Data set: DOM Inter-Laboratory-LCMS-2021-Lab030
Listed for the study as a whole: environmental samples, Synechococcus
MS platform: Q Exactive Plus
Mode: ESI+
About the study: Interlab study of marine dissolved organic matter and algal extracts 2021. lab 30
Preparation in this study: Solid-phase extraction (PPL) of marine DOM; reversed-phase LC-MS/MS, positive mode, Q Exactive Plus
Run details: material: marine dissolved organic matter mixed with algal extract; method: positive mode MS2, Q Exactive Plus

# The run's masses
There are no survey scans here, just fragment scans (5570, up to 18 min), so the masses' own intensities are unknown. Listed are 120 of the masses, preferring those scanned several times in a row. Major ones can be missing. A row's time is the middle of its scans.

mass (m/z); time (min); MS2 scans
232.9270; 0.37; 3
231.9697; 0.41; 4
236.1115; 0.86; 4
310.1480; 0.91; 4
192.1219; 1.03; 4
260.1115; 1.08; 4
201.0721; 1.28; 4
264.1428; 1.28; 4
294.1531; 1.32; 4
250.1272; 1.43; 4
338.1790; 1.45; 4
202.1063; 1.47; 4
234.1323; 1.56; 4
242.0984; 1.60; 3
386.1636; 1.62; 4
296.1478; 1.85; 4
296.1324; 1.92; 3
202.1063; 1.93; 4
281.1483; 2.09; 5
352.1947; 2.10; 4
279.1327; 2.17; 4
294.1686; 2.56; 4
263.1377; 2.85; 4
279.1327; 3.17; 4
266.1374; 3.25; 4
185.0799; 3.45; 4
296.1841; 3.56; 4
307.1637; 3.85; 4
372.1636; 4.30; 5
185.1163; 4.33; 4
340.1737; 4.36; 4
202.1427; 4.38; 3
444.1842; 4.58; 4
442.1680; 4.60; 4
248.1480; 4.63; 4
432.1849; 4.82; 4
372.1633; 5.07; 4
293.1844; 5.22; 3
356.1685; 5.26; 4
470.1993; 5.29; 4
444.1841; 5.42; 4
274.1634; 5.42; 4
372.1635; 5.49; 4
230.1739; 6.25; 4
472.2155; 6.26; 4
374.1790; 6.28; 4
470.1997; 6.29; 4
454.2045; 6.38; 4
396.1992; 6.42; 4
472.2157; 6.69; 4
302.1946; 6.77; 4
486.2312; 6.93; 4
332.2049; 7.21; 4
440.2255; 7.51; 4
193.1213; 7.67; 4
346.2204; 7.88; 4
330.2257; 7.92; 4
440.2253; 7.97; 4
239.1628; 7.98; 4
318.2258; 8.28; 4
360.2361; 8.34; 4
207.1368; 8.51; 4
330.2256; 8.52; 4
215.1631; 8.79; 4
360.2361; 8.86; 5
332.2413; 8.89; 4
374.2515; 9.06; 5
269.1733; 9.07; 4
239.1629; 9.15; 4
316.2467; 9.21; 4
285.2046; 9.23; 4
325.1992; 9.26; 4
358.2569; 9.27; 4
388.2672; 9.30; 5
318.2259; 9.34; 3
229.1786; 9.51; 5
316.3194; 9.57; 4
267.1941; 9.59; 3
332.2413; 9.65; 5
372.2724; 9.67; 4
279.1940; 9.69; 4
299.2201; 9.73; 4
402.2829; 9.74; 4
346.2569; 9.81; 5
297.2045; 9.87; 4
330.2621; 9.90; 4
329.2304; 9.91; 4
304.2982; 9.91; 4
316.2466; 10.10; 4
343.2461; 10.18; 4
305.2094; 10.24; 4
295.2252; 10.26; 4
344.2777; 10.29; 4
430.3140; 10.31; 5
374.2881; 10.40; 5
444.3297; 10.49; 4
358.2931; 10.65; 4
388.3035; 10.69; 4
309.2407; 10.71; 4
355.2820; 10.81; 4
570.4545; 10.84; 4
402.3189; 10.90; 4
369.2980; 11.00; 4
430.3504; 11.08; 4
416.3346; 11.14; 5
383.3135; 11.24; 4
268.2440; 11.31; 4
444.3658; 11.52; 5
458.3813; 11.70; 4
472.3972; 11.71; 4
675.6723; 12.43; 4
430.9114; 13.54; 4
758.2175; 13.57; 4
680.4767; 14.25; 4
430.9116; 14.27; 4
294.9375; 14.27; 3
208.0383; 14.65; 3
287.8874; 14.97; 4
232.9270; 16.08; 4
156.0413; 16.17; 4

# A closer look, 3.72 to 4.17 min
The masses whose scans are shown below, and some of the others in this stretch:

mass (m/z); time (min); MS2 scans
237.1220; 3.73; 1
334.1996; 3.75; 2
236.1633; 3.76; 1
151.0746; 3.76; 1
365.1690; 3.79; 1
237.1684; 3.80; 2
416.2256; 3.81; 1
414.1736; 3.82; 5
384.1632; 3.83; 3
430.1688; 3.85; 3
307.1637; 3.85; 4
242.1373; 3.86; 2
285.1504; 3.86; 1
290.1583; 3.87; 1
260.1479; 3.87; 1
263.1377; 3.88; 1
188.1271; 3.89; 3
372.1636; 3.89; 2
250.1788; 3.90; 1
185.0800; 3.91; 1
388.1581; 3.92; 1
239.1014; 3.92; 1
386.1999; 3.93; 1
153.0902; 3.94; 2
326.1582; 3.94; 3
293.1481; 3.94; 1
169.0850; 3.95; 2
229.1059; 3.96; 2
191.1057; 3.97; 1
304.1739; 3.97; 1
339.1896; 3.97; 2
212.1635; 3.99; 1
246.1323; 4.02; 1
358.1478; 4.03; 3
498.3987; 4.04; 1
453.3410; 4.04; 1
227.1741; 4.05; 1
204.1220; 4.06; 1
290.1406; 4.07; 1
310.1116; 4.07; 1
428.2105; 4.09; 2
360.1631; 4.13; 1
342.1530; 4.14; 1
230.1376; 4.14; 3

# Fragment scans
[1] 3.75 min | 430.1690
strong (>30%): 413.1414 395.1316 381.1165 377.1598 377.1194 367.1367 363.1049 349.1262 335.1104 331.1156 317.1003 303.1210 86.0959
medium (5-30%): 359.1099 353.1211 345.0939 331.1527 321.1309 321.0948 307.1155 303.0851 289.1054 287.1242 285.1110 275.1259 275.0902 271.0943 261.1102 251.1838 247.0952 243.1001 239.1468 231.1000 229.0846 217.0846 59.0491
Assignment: The ion is C19H28NO10+. Estimated probability 1.00.
Peak formulas, by exact mass: 59.0491 = C3H7O+ | 217.0846 = C13H13O3+ | 229.0846 = C14H13O3+ | 231.1000 = C14H15O3+ | 239.1468 = C10H23O6+ | 247.0952 = C14H15O4+ | 261.1102 = C15H17O4+ | 271.0943 = C16H15O4+ | 275.1259 = C16H19O4+ | 285.1110 = C17H17O4+ | 289.1054 = C16H17O5+ | 303.0851 = C16H15O6+ | 303.1210 = C17H19O5+ | 307.1155 = C16H19O6+ | 317.1003 = C17H17O6+ | 321.0948 = C16H17O7+ | 321.1309 = C17H21O6+ | 331.1156 = C18H19O6+ | 335.1104 = C17H19O7+ | 345.0939 = C18H17O7+ | 349.1262 = C18H21O7+ | 353.1211 = C17H21O8+ (loss of C2H7NO2) | 359.1099 = C19H19O7+ | 363.1049 = C18H19O8+ | 367.1367 = C18H23O8+ (loss of CH5NO2) | 381.1165 = C18H21O9+ | 395.1316 = C19H23O9+ (loss of H2O + NH3) | 413.1414 = C19H25O10+ (loss of NH3)

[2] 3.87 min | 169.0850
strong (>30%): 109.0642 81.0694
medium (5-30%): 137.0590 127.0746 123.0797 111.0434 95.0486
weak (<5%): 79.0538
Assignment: The ion is C9H13O3+. Estimated probability 1.00.
Peak formulas, by exact mass: 79.0538 = C6H7+ (loss of C3H6O3) | 81.0694 = C6H9+ (loss of C3H4O3) | 95.0486 = C6H7O+ (loss of C3H6O2) | 109.0642 = C7H9O+ (loss of C2H4O2) | 111.0434 = C6H7O2+ (loss of C3H6O) | 123.0797 = C8H11O+ (loss of CH2O2) | 127.0746 = C7H11O2+ (loss of C2H2O) | 137.0590 = C8H9O2+ (loss of CH4O)

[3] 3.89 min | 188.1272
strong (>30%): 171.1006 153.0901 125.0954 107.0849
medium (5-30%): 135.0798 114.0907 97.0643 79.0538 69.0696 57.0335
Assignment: The ion is C9H18NO3+. Estimated probability 1.00.
Peak formulas, by exact mass: 57.0335 = C3H5O+ | 69.0696 = C5H9+ | 79.0538 = C6H7+ | 97.0643 = C6H9O+ (loss of C3H9NO2) | 107.0849 = C8H11+ | 125.0954 = C8H13O+ (loss of CH5NO2) | 135.0798 = C9H11O+ (loss of 2 H2O + NH3) | 153.0901 = C9H13O2+ (loss of H2O + NH3) | 171.1006 = C9H15O3+ (loss of NH3)

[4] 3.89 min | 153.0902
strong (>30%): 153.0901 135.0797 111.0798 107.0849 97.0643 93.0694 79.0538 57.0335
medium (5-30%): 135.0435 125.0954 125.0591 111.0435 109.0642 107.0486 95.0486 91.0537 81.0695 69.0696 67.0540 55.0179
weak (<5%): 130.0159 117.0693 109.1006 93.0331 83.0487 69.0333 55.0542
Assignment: The ion is C9H13O2+. Estimated probability 1.00.
Peak formulas, by exact mass: 55.0179 = C3H3O+ (loss of C6H10O) | 55.0542 = C4H7+ (loss of C5H6O2) | 57.0335 = C3H5O+ (loss of C6H8O) | 67.0540 = C5H7+ (loss of C4H6O2) | 69.0333 = C4H5O+ (loss of C5H8O) | 69.0696 = C5H9+ (loss of C4H4O2) | 79.0538 = C6H7+ (loss of C3H6O2) | 81.0695 = C6H9+ (loss of C3H4O2) | 83.0487 = C5H7O+ (loss of C4H6O) | 91.0537 = C7H7+ (loss of C2H6O2) | 93.0331 = C6H5O+ (loss of C3H8O) | 93.0694 = C7H9+ (loss of C2H4O2) | 95.0486 = C6H7O+ (loss of C3H6O) | 97.0643 = C6H9O+ (loss of C3H4O) | 107.0486 = C7H7O+ (loss of C2H6O) | 107.0849 = C8H11+ (loss of CH2O2) | 109.0642 = C7H9O+ (loss of C2H4O) | 109.1006 = C8H13+ (loss of CO2) | 111.0435 = C6H7O2+ (loss of C3H6) | 111.0798 = C7H11O+ (loss of C2H2O) | 117.0693 = C9H9+ (loss of 2 H2O) | 125.0591 = C7H9O2+ (loss of C2H4) | 125.0954 = C8H13O+ (loss of CO) | 135.0797 = C9H11O+ (loss of H2O) | 153.0901 = C9H13O2+ (precursor)

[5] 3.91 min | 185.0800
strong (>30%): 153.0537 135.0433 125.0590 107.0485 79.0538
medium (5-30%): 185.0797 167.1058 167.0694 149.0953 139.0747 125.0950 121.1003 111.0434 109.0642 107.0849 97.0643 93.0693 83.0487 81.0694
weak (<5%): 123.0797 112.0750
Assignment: The ion is C9H13O4+. Estimated probability 0.99.
Peak formulas, by exact mass: 79.0538 = C6H7+ | 81.0694 = C6H9+ | 83.0487 = C5H7O+ | 93.0693 = C7H9+ (loss of C2H4O4) | 97.0643 = C6H9O+ (loss of C3H4O3) | 107.0485 = C7H7O+ (loss of C2H6O3) | 107.0849 = C8H11+ (loss of CH2O4) | 109.0642 = C7H9O+ (loss of C2H4O3) | 111.0434 = C6H7O2+ (loss of C3H6O2) | 123.0797 = C8H11O+ (loss of CH2O3) | 125.0590 = C7H9O2+ (loss of C2H4O2) | 135.0433 = C8H7O2+ | 139.0747 = C8H11O2+ (loss of CH2O2) | 153.0537 = C8H9O3+ (loss of CH4O) | 167.0694 = C9H11O3+ (loss of H2O) | 185.0797 = C9H13O4+ (precursor)

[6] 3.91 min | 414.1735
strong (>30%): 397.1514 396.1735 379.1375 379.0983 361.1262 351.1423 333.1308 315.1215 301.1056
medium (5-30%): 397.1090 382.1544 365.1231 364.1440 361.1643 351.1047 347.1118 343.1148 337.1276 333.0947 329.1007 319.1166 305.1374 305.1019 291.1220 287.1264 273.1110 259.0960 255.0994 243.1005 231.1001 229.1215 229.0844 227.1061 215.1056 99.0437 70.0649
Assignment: Likely formula C19H24O9 ([M+NH4]+, ion C19H28NO9+). Estimated probability 0.98.
Peak formulas, by exact mass: 99.0437 = C5H7O2+ | 215.1056 = C14H15O2+ | 227.1061 = C15H15O2+ | 229.1215 = C15H17O2+ | 231.1001 = C14H15O3+ | 255.0994 = C16H15O3+ | 273.1110 = C16H17O4+ | 287.1264 = C17H19O4+ | 291.1220 = C16H19O5+ | 301.1056 = C17H17O5+ | 305.1374 = C17H21O5+ | 315.1215 = C18H19O5+ | 319.1166 = C17H19O6+ | 329.1007 = C18H17O6+ | 333.0947 = C17H17O7+ | 333.1308 = C18H21O6+ | 343.1148 = C19H19O6+ | 351.1047 = C17H19O8+ | 351.1423 = C18H23O7+ (loss of CH5NO2) | 361.1262 = C19H21O7+ (loss of 2 H2O + NH3) | 379.1375 = C19H23O8+ (loss of H2O + NH3)

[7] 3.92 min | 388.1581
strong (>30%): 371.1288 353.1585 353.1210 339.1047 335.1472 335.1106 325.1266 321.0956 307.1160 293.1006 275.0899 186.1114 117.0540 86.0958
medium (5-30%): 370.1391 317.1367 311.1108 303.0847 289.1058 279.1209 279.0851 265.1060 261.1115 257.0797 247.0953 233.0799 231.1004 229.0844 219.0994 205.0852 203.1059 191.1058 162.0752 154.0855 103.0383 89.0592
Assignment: The ion is C17H26NO9+. Estimated probability 1.00.
Peak formulas, by exact mass: 89.0592 = C4H9O2+ | 103.0383 = C4H7O3+ | 117.0540 = C5H9O3+ | 154.0855 = C8H12NO2+ | 162.0752 = C6H12NO4+ | 186.1114 = C9H16NO3+ | 191.1058 = C12H15O2+ | 203.1059 = C13H15O2+ | 205.0852 = C12H13O3+ | 219.0994 = C13H15O3+ | 229.0844 = C14H13O3+ | 231.1004 = C14H15O3+ | 247.0953 = C14H15O4+ | 257.0797 = C15H13O4+ | 261.1115 = C15H17O4+ | 265.1060 = C14H17O5+ | 275.0899 = C15H15O5+ | 279.0851 = C14H15O6+ | 279.1209 = C15H19O5+ | 289.1058 = C16H17O5+ | 293.1006 = C15H17O6+ | 303.0847 = C16H15O6+ | 307.1160 = C16H19O6+ | 311.1108 = C15H19O7+ (loss of C2H7NO2) | 321.0956 = C16H17O7+ | 325.1266 = C16H21O7+ (loss of CH5NO2) | 335.1106 = C17H19O7+ (loss of 2 H2O + NH3) | 339.1047 = C16H19O8+ | 353.1210 = C17H21O8+ (loss of H2O + NH3)

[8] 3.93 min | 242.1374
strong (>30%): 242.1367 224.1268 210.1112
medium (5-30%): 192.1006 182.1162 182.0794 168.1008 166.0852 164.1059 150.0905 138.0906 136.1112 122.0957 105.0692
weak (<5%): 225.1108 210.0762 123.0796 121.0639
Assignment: Likely formula C12H19NO4 ([M+H]+, ion C12H20NO4+). Estimated probability 0.91.
Peak formulas, by exact mass: 105.0692 = C8H9+ | 121.0639 = C8H9O+ | 122.0957 = C8H12N+ | 123.0796 = C8H11O+ | 136.1112 = C9H14N+ | 138.0906 = C8H12NO+ | 150.0905 = C9H12NO+ (loss of C3H8O3) | 164.1059 = C10H14NO+ (loss of C2H6O3) | 166.0852 = C9H12NO2+ (loss of C3H8O2) | 168.1008 = C9H14NO2+ (loss of C3H6O2) | 182.0794 = C9H12NO3+ (loss of C3H8O) | 182.1162 = C10H16NO2+ (loss of C2H4O2) | 192.1006 = C11H14NO2+ | 210.1112 = C11H16NO3+ (loss of CH4O) | 224.1268 = C12H18NO3+ (loss of H2O) | 225.1108 = C12H17O4+ (loss of NH3) | 242.1367 = C12H20NO4+ (precursor)

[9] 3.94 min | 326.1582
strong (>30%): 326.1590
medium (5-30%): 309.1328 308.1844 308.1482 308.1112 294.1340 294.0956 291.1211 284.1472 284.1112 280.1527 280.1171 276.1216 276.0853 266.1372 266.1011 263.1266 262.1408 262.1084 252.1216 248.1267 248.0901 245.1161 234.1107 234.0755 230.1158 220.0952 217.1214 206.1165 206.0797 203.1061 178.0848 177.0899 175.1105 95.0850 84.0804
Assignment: Likely formula C16H23NO6 ([M+H]+, ion C16H24NO6+). Estimated probability 0.94.
Peak formulas, by exact mass: 84.0804 = C5H10N+ | 95.0850 = C7H11+ | 175.1105 = C12H15O+ | 177.0899 = C11H13O2+ | 178.0848 = C10H12NO2+ | 203.1061 = C13H15O2+ | 206.0797 = C11H12NO3+ | 206.1165 = C12H16NO2+ | 217.1214 = C14H17O2+ | 220.0952 = C12H14NO3+ | 230.1158 = C14H16NO2+ | 234.1107 = C13H16NO3+ (loss of C3H8O3) | 245.1161 = C15H17O3+ | 248.0901 = C13H14NO4+ | 248.1267 = C14H18NO3+ (loss of C2H6O3) | 252.1216 = C13H18NO4+ (loss of C3H6O2) | 263.1266 = C15H19O4+ (loss of CH5NO2) | 266.1011 = C13H16NO5+ (loss of C3H8O) | 266.1372 = C14H20NO4+ (loss of C2H4O2) | 276.1216 = C15H18NO4+ | 280.1171 = C14H18NO5+ (loss of C2H6O) | 280.1527 = C15H22NO4+ (loss of CH2O2) | 284.1112 = C13H18NO6+ (loss of C3H6) | 284.1472 = C14H22NO5+ (loss of C2H2O) | 291.1211 = C16H19O5+ (loss of H2O + NH3) | 308.1482 = C16H22NO5+ (loss of H2O) | 326.1590 = C16H24NO6+ (precursor)

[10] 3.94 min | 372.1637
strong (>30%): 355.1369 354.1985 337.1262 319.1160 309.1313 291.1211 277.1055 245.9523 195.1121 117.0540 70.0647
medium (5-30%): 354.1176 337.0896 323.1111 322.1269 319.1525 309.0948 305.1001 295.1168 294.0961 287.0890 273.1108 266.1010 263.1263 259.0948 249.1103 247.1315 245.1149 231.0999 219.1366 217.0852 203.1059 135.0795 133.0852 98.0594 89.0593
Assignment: The ion is C17H26NO8+. Estimated probability 1.00.
Peak formulas, by exact mass: 89.0593 = C4H9O2+ | 117.0540 = C5H9O3+ | 133.0852 = C6H13O3+ | 135.0795 = C9H11O+ | 203.1059 = C13H15O2+ | 219.1366 = C14H19O2+ | 231.0999 = C14H15O3+ | 245.1149 = C15H17O3+ | 247.1315 = C15H19O3+ | 249.1103 = C14H17O4+ | 259.0948 = C15H15O4+ | 263.1263 = C15H19O4+ | 266.1010 = C13H16NO5+ | 273.1108 = C16H17O4+ | 277.1055 = C15H17O5+ | 287.0890 = C16H15O5+ | 291.1211 = C16H19O5+ | 294.0961 = C14H16NO6+ | 295.1168 = C15H19O6+ (loss of C2H7NO2) | 305.1001 = C16H17O6+ | 309.0948 = C15H17O7+ | 309.1313 = C16H21O6+ (loss of CH5NO2) | 319.1160 = C17H19O6+ (loss of 2 H2O + NH3) | 322.1269 = C16H20NO6+ | 323.1111 = C16H19O7+ | 337.1262 = C17H21O7+ (loss of H2O + NH3) | 355.1369 = C17H23O8+ (loss of NH3)

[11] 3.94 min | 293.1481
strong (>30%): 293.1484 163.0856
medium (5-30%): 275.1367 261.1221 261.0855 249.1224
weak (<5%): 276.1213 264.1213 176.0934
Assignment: The ion is C15H21N2O4+. Estimated probability 0.91.
Peak formulas, by exact mass: 163.0856 = C9H11N2O+ | 249.1224 = C13H17N2O3+ (loss of C2H4O) | 261.1221 = C14H17N2O3+ (loss of CH4O) | 264.1213 = C14H18NO4+ (loss of CH3N) | 275.1367 = C15H19N2O3+ (loss of H2O) | 276.1213 = C15H18NO4+ (loss of NH3) | 293.1484 = C15H21N2O4+ (precursor)

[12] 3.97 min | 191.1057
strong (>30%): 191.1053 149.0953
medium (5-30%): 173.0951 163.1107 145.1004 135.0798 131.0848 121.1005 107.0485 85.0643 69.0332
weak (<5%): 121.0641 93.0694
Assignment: The ion is C12H15O2+. Estimated probability 1.00.
Peak formulas, by exact mass: 69.0332 = C4H5O+ | 85.0643 = C5H9O+ | 93.0694 = C7H9+ (loss of C5H6O2) | 107.0485 = C7H7O+ (loss of C5H8O) | 121.0641 = C8H9O+ (loss of C4H6O) | 121.1005 = C9H13+ (loss of C3H2O2) | 131.0848 = C10H11+ (loss of C2H4O2) | 135.0798 = C9H11O+ (loss of C3H4O) | 145.1004 = C11H13+ (loss of CH2O2) | 149.0953 = C10H13O+ (loss of C2H2O) | 163.1107 = C11H15O+ (loss of CO) | 173.0951 = C12H13O+ (loss of H2O) | 191.1053 = C12H15O2+ (precursor)

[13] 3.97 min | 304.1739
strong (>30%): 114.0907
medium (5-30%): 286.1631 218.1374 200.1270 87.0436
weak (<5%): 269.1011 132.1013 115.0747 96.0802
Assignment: Likely formula C14H25NO6 ([M+H]+, ion C14H26NO6+). Estimated probability 0.97.
Peak formulas, by exact mass: 87.0436 = C4H7O2+ | 96.0802 = C6H10N+ | 114.0907 = C6H12NO+ | 115.0747 = C6H11O2+ | 132.1013 = C6H14NO2+ | 200.1270 = C10H18NO3+ | 218.1374 = C10H20NO4+ (loss of C4H6O2) | 286.1631 = C14H24NO5+ (loss of H2O)

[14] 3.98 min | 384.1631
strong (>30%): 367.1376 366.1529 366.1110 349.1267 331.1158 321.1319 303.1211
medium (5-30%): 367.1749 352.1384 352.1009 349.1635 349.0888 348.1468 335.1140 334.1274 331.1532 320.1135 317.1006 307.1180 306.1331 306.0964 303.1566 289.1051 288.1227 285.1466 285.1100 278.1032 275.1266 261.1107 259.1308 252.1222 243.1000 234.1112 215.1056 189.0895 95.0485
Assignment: The ion is C18H26NO8+. Estimated probability 1.00.
Peak formulas, by exact mass: 95.0485 = C6H7O+ | 189.0895 = C12H13O2+ | 215.1056 = C14H15O2+ | 234.1112 = C13H16NO3+ | 243.1000 = C15H15O3+ | 252.1222 = C13H18NO4+ | 259.1308 = C16H19O3+ | 261.1107 = C15H17O4+ | 275.1266 = C16H19O4+ | 285.1100 = C17H17O4+ | 289.1051 = C16H17O5+ | 303.1211 = C17H19O5+ | 306.0964 = C15H16NO6+ | 317.1006 = C17H17O6+ | 321.1319 = C17H21O6+ (loss of CH5NO2) | 331.1158 = C18H19O6+ (loss of 2 H2O + NH3) | 334.1274 = C17H20NO6+ | 349.1267 = C18H21O7+ (loss of H2O + NH3) | 366.1529 = C18H24NO7+ (loss of H2O) | 367.1376 = C18H23O8+ (loss of NH3)

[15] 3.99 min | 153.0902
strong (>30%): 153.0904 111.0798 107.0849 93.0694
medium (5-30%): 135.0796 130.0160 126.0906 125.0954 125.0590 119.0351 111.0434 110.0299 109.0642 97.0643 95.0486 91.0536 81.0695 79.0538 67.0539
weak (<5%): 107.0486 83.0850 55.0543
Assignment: The ion is C9H13O2+. Estimated probability 1.00.
Peak formulas, by exact mass: 55.0543 = C4H7+ (loss of C5H6O2) | 67.0539 = C5H7+ (loss of C4H6O2) | 79.0538 = C6H7+ (loss of C3H6O2) | 81.0695 = C6H9+ (loss of C3H4O2) | 83.0850 = C6H11+ (loss of C3H2O2) | 91.0536 = C7H7+ (loss of C2H6O2) | 93.0694 = C7H9+ (loss of C2H4O2) | 95.0486 = C6H7O+ (loss of C3H6O) | 97.0643 = C6H9O+ (loss of C3H4O) | 107.0486 = C7H7O+ (loss of C2H6O) | 107.0849 = C8H11+ (loss of CH2O2) | 109.0642 = C7H9O+ (loss of C2H4O) | 111.0434 = C6H7O2+ (loss of C3H6) | 111.0798 = C7H11O+ (loss of C2H2O) | 125.0590 = C7H9O2+ (loss of C2H4) | 125.0954 = C8H13O+ (loss of CO) | 135.0796 = C9H11O+ (loss of H2O) | 153.0904 = C9H13O2+ (precursor)

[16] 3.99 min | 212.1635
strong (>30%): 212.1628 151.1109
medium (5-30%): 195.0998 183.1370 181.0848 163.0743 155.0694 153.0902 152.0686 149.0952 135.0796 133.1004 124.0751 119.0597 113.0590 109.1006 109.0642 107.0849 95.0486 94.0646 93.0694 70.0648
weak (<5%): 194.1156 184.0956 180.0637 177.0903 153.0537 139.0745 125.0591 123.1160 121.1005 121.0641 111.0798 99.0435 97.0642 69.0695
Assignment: The ion is C12H22NO2+. Estimated probability 0.94.
Peak formulas, by exact mass: 69.0695 = C5H9+ | 70.0648 = C4H8N+ | 93.0694 = C7H9+ | 94.0646 = C6H8N+ | 95.0486 = C6H7O+ | 97.0642 = C6H9O+ | 99.0435 = C5H7O2+ | 107.0849 = C8H11+ | 109.0642 = C7H9O+ | 109.1006 = C8H13+ | 111.0798 = C7H11O+ | 113.0590 = C6H9O2+ (loss of C6H13N) | 121.1005 = C9H13+ (loss of C3H9NO2) | 123.1160 = C9H15+ (loss of C3H7NO2) | 124.0751 = C7H10NO+ (loss of C5H12O) | 125.0591 = C7H9O2+ (loss of C5H13N) | 133.1004 = C10H13+ | 135.0796 = C9H11O+ | 139.0745 = C8H11O2+ (loss of C4H11N) | 149.0952 = C10H13O+ | 151.1109 = C10H15O+ (loss of C2H7NO) | 153.0902 = C9H13O2+ (loss of C3H9N) | 183.1370 = C11H19O2+ (loss of CH3N) | 212.1628 = C12H22NO2+ (precursor)

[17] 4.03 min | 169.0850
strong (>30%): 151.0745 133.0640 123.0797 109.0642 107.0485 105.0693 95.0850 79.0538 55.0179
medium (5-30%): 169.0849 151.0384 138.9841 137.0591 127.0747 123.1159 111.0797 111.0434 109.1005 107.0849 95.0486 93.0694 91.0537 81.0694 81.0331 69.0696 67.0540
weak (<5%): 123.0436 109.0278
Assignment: The ion is C9H13O3+. Estimated probability 1.00.
Peak formulas, by exact mass: 55.0179 = C3H3O+ | 67.0540 = C5H7+ | 69.0696 = C5H9+ | 79.0538 = C6H7+ (loss of C3H6O3) | 81.0331 = C5H5O+ (loss of C4H8O2) | 81.0694 = C6H9+ (loss of C3H4O3) | 91.0537 = C7H7+ (loss of C2H6O3) | 93.0694 = C7H9+ (loss of C2H4O3) | 95.0486 = C6H7O+ (loss of C3H6O2) | 95.0850 = C7H11+ (loss of C2H2O3) | 105.0693 = C8H9+ (loss of CH2O2 + H2O) | 107.0485 = C7H7O+ (loss of C2H6O2) | 107.0849 = C8H11+ (loss of CH2O3) | 109.0278 = C6H5O2+ (loss of C3H8O) | 109.0642 = C7H9O+ (loss of C2H4O2) | 111.0434 = C6H7O2+ (loss of C3H6O) | 111.0797 = C7H11O+ (loss of C2H2O2) | 123.0436 = C7H7O2+ (loss of C2H6O) | 123.0797 = C8H11O+ (loss of CH2O2) | 127.0747 = C7H11O2+ (loss of C2H2O) | 133.0640 = C9H9O+ (loss of 2 H2O) | 137.0591 = C8H9O2+ (loss of CH4O) | 151.0745 = C9H11O2+ (loss of H2O) | 169.0849 = C9H13O3+ (precursor)

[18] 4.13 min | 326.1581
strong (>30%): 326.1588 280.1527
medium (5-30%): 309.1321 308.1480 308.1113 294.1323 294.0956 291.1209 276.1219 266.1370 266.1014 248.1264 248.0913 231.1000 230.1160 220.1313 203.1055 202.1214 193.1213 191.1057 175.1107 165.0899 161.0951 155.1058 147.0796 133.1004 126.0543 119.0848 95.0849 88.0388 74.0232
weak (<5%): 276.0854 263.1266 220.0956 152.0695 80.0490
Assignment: Likely formula C16H23NO6 ([M+H]+, ion C16H24NO6+). Estimated probability 0.87.
Peak formulas, by exact mass: 74.0232 = C2H4NO2+ | 80.0490 = C5H6N+ | 88.0388 = C3H6NO2+ | 95.0849 = C7H11+ | 119.0848 = C9H11+ | 126.0543 = C6H8NO2+ | 133.1004 = C10H13+ | 147.0796 = C10H11O+ | 152.0695 = C8H10NO2+ | 155.1058 = C9H15O2+ | 161.0951 = C11H13O+ | 165.0899 = C10H13O2+ | 175.1107 = C12H15O+ | 191.1057 = C12H15O2+ | 193.1213 = C12H17O2+ | 202.1214 = C13H16NO+ | 203.1055 = C13H15O2+ | 220.0956 = C12H14NO3+ | 220.1313 = C13H18NO2+ | 230.1160 = C14H16NO2+ | 231.1000 = C14H15O3+ | 248.0913 = C13H14NO4+ | 248.1264 = C14H18NO3+ (loss of C2H6O3) | 263.1266 = C15H19O4+ (loss of CH5NO2) | 266.1014 = C13H16NO5+ (loss of C3H8O) | 266.1370 = C14H20NO4+ (loss of C2H4O2) | 276.1219 = C15H18NO4+ | 280.1527 = C15H22NO4+ (loss of CH2O2) | 291.1209 = C16H19O5+ (loss of H2O + NH3) | 294.1323 = C15H20NO5+ (loss of CH4O) | 308.1480 = C16H22NO5+ (loss of H2O) | 309.1321 = C16H21O6+ (loss of NH3) | 326.1588 = C16H24NO6+ (precursor)

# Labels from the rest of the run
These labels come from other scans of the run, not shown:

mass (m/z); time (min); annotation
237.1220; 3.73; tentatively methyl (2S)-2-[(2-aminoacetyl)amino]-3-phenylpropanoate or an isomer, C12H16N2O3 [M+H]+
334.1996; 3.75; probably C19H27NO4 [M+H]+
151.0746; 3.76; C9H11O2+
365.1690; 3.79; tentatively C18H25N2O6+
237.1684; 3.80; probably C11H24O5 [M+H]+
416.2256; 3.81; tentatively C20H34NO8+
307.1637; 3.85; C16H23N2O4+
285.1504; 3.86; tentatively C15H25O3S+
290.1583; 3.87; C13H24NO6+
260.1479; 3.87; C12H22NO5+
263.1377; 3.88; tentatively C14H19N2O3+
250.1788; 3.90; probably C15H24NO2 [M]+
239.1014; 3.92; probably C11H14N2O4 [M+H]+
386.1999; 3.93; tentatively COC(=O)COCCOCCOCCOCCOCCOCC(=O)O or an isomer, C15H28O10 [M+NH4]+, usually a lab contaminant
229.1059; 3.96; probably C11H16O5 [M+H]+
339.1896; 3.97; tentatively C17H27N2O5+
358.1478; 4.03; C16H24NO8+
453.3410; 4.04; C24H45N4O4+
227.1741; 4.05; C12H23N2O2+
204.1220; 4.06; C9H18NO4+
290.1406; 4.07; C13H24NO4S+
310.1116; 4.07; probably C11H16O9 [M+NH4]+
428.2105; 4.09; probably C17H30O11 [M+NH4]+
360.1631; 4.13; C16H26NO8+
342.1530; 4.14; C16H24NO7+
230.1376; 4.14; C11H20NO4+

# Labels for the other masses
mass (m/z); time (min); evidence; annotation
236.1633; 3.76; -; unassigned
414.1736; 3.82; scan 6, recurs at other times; probably C19H24O9 [M+NH4]+ (perhaps background, or a peak's tail)
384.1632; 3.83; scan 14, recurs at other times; C18H26NO8+ (perhaps background, or a peak's tail)
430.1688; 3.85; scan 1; C19H28NO10+
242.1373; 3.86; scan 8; probably C12H19NO4 [M+H]+
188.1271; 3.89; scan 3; C9H18NO3+
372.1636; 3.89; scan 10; C17H26NO8+
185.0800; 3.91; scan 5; C9H13O4+
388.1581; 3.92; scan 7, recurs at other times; C17H26NO9+ (perhaps background, or a peak's tail)
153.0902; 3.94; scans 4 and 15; C9H13O2+
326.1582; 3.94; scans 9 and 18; probably C16H23NO6 [M+H]+
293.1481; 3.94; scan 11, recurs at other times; C15H21N2O4+ (perhaps background, or a peak's tail)
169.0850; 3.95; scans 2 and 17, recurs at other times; C9H13O3+ (perhaps background, or a peak's tail)
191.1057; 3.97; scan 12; C12H15O2+
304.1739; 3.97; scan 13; probably C14H25NO6 [M+H]+
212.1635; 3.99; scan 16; C12H22NO2+
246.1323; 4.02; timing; probably [M+NH4]+ of the molecule that gives 229.1059 (C11H16O5)
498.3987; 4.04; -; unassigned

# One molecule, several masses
- At 3.96 min, 2 masses probably come from one molecule, C11H16O5: 229.1059 [M+H]+ and 246.1323 [M+NH4]+.